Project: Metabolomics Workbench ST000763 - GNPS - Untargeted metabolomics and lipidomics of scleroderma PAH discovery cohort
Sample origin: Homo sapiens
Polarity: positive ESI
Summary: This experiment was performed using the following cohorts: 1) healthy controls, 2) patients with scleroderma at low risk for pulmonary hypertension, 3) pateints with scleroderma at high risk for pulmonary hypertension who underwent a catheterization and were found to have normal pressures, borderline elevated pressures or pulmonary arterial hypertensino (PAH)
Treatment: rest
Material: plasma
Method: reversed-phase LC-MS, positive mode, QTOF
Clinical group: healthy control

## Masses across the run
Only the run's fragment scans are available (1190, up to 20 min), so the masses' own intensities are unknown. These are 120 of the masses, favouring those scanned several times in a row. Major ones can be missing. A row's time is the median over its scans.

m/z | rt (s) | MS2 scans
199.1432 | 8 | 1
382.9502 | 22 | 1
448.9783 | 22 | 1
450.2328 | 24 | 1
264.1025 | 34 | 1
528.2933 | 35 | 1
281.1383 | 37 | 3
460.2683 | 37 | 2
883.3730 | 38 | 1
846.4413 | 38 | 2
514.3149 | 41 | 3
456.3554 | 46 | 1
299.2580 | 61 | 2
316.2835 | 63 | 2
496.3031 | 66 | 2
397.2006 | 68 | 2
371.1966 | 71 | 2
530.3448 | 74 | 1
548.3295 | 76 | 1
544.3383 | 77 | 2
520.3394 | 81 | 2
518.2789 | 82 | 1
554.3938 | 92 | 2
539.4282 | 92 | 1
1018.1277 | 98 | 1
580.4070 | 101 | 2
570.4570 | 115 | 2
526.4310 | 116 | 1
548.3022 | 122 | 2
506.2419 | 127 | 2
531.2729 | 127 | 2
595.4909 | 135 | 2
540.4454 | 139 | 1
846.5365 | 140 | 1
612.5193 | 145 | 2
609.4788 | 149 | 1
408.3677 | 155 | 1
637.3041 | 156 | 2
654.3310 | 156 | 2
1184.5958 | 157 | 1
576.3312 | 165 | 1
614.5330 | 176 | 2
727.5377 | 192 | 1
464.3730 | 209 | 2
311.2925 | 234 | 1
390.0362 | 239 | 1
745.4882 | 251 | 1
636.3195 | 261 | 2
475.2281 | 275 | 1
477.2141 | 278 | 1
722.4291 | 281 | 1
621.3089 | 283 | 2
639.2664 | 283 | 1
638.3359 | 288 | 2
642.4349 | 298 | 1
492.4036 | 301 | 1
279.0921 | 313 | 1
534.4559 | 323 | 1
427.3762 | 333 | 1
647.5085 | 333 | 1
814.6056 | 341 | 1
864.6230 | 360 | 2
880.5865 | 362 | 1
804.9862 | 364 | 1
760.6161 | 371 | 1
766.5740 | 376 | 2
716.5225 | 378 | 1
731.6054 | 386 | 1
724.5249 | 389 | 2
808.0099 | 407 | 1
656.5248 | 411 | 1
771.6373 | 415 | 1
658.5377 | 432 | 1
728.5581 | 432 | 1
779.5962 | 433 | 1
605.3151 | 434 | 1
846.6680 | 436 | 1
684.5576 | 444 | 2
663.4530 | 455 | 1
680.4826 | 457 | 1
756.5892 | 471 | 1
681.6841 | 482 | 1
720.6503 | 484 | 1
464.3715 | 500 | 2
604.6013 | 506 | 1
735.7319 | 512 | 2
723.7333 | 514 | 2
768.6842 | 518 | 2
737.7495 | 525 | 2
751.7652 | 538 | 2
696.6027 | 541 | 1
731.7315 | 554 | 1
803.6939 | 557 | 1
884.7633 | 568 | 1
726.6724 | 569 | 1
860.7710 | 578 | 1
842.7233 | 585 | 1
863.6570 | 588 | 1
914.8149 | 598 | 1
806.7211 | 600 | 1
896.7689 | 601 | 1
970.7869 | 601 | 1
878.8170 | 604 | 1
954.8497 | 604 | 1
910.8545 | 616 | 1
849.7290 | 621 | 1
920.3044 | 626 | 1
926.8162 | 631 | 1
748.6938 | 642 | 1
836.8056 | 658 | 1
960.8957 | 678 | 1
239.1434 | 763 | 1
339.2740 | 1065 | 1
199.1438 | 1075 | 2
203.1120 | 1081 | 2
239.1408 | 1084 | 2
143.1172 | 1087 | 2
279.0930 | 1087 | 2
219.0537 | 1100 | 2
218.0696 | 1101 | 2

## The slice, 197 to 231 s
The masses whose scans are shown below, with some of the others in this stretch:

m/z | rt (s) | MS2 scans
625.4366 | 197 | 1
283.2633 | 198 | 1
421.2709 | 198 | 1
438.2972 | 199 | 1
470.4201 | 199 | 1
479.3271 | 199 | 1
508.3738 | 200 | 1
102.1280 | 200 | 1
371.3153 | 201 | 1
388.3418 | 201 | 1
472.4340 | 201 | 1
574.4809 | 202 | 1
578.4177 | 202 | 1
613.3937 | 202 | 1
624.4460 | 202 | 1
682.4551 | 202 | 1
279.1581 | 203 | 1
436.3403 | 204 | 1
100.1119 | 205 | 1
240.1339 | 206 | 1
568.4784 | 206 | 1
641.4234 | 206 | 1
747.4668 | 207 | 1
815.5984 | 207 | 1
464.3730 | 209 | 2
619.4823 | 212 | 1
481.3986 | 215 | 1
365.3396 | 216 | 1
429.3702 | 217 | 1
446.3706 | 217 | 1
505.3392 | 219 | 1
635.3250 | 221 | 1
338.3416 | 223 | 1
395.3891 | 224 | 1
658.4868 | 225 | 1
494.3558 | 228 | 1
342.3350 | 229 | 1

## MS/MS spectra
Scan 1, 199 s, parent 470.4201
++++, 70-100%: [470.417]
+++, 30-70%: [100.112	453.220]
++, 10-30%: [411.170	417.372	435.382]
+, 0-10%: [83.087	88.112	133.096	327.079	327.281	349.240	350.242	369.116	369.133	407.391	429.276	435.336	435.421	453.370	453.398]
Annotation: By mass alone: 100.112 C6H14N+, 88.112 C5H14N+.

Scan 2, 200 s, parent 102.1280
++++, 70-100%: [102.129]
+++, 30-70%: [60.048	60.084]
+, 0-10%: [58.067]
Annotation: Best ion formula, uncertain: C6H16N+.

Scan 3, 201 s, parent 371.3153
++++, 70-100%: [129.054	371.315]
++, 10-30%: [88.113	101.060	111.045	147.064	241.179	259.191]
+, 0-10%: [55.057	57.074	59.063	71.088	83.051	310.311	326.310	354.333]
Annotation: The ion is C22H43O4+. This scan alone may not settle the call. (p = 0.97).
Annotated peaks: 101.060 C5H9O2+ | 111.045 C6H7O2+ | 129.054 C6H9O3+ | 241.179 C14H25O3+ | 259.191 C14H27O4+ | 371.315 C22H43O4+ (precursor)

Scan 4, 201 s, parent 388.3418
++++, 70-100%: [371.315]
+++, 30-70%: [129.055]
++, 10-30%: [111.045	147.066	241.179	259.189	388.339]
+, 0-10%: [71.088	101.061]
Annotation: [M+NH4]+ of C22H42O4, probably Di(2-ethylhexyl) adipate, CCCCC(CC)COC(=O)CCCCC(=O)OCC(CC)CCCC. (p = 0.85). Likely class: Fatty Acyls.
Ranked candidates for C22H42O4 [M+NH4]+: 0.85 Di(2-ethylhexyl) adipate, CCCCC(CC)COC(=O)CCCCC(=O)OCC(CC)CCCC | 0.07 Dioctyl adipate, CCCCCCCCOC(=O)CCCCC(=O)OCCCCCCCC | 0.08 other
Annotated peaks: 111.045 C6H7O2+ | 129.055 C6H9O3+ | 147.066 C6H11O4+ | 371.315 C22H43O4+ loss of NH3 | 388.339 C22H46NO4+ (precursor)

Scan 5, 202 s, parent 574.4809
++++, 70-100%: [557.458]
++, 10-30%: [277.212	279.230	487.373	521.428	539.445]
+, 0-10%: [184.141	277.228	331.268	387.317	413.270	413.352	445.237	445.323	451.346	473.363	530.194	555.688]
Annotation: The ion is C36H64NO4+. This scan alone may not settle the call. (p = 0.97).
Annotated peaks: 473.363 C30H49O4+ | 539.445 C36H59O3+ loss of H2O + NH3 | 557.458 C36H61O4+ loss of NH3

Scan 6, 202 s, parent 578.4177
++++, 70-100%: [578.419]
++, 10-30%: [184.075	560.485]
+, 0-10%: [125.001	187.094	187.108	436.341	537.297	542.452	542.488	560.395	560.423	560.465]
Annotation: Best ion formula, uncertain: C30H61NO7P+. This scan alone may not settle the call.

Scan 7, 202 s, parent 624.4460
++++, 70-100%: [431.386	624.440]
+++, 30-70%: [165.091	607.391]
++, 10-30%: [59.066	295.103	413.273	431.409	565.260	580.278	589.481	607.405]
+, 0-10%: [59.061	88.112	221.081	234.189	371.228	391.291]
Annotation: Best ion formula, uncertain: C35H62NO8+.

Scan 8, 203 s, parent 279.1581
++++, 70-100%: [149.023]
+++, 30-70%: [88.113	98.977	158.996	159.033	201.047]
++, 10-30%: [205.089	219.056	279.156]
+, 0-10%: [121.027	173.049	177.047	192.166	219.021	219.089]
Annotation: Best ion formula, uncertain: C16H23O4+. May be an in-source fragment.

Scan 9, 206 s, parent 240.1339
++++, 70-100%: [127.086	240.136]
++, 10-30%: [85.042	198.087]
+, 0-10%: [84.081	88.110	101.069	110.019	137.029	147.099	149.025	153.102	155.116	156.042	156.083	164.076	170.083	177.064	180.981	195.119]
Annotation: C11H18N3O3+; most likely C11H17N3O3 as [M+H]+. No structure assigned. This scan alone may not settle the call. (p = 0.74).
Annotated peaks: 84.081 C5H10N+ | 127.086 C6H11N2O+ | 153.102 C8H13N2O+ loss of C3H5NO2 | 198.087 C8H12N3O3+ loss of C3H6 | 240.136 C11H18N3O3+ (precursor)

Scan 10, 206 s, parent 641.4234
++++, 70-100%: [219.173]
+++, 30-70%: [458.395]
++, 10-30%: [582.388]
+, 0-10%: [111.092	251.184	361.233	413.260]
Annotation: Formula candidates: C31H57N6O8+ 0.28. By mass alone: 111.092 C6H11N2+.

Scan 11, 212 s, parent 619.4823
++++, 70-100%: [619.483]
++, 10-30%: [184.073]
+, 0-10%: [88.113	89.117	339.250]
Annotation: sphingomyelin; SM 28:1;O2; C33H67N2O6P; [M+H]+.
Annotated peaks: 88.113 C5H14N+ | 184.073 C5H15NO4P+ | 619.483 C33H68N2O6P+ (precursor)

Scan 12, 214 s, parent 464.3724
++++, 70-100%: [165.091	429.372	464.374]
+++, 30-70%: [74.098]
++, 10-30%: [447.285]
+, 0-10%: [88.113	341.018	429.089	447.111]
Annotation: Best ion formula, uncertain: C28H50NO4+. This scan alone may not settle the call.

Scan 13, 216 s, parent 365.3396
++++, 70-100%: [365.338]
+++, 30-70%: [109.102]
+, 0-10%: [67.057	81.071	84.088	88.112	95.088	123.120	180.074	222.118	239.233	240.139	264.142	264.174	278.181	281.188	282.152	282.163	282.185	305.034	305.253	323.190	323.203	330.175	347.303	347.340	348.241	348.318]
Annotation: By mass alone: 109.102 C8H13+, 88.112 C5H14N+.

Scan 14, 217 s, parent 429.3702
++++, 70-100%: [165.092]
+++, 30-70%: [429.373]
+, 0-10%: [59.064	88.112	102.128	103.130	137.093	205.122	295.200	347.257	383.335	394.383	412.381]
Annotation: Best ion formula, uncertain: C29H49O2+. This scan alone may not settle the call. (p = 0.84).
Annotated peaks: 165.092 C10H13O2+ | 205.122 C13H17O2+ | 429.373 C29H49O2+ (precursor)

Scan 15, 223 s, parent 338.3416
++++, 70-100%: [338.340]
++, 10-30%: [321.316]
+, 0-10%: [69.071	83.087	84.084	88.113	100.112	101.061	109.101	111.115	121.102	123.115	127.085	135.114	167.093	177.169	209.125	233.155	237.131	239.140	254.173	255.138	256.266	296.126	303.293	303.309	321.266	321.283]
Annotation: The ion is C22H44NO+.

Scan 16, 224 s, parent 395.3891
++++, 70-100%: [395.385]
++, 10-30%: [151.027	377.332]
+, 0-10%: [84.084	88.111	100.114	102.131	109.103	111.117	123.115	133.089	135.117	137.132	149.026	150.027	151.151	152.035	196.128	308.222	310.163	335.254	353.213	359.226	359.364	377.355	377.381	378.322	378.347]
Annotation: Neutral losses: H2O to 377.381. By mass alone: 137.132 C10H17+, 135.117 C10H15+, 111.117 C8H15+, 88.111 C5H14N+.

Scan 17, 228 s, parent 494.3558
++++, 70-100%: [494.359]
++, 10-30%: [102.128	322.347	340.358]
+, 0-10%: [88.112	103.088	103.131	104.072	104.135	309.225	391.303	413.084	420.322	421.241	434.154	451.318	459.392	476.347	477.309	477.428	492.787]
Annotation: Formula candidates: C27H48N3O5+ 0.21. Neutral losses: H2O to 476.347. By mass alone: 102.128 C6H16N+.

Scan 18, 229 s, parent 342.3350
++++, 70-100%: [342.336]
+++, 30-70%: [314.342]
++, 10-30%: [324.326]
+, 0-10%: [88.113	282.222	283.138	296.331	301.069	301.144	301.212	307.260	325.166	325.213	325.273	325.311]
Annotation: Best ion formula, uncertain: C21H44NO2+. This scan alone may not settle the call. (p = 0.77).
Annotated peaks: 296.331 C20H42N+ loss of CH2O2 | 314.342 C20H44NO+ loss of CO | 324.326 C21H42NO+ loss of H2O | 325.311 C21H41O2+ loss of NH3 | 342.336 C21H44NO2+ (precursor)

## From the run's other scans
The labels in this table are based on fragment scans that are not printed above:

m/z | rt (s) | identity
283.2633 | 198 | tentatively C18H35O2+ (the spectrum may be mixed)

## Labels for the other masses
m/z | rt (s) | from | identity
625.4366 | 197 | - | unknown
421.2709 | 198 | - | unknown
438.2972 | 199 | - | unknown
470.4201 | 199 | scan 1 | unknown
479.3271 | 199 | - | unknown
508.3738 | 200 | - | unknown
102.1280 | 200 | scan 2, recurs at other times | tentatively C6H16N+ (perhaps background, or a peak's tail)
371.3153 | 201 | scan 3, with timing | probably [M+H]+ of the molecule that gives 388.3418 (likely Di(2-ethylhexyl) adipate), usually a lab contaminant
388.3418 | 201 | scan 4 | likely Di(2-ethylhexyl) adipate, C22H42O4 [M+NH4]+, usually a lab contaminant
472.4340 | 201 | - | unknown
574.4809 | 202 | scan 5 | probably C36H64NO4+
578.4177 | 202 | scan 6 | tentatively C30H61NO7P+
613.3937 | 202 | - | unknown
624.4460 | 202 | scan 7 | tentatively C35H62NO8+
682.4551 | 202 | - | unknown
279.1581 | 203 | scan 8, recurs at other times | tentatively C16H23O4+ (perhaps background, or a peak's tail)
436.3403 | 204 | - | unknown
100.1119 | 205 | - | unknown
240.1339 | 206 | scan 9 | probably C11H17N3O3 [M+H]+
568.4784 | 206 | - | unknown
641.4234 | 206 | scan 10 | unknown
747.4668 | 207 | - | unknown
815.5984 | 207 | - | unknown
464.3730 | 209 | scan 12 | tentatively C28H50NO4+
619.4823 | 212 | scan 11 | SM 28:1;O2, C33H67N2O6P [M+H]+
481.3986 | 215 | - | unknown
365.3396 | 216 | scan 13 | unknown
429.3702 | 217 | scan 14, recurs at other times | tentatively C29H49O2+ (perhaps background, or a peak's tail)
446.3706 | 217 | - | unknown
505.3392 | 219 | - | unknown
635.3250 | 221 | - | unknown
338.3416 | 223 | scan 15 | probably C22H44NO+
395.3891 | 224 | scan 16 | unknown
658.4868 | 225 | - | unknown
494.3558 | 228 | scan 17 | unknown
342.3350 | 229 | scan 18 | tentatively C21H44NO2+

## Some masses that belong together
- At 201 s, 2 masses probably come from one molecule, likely Di(2-ethylhexyl) adipate (C22H42O4), usually a lab contaminant: 388.3418 [M+NH4]+ and 371.3153 [M+H]+.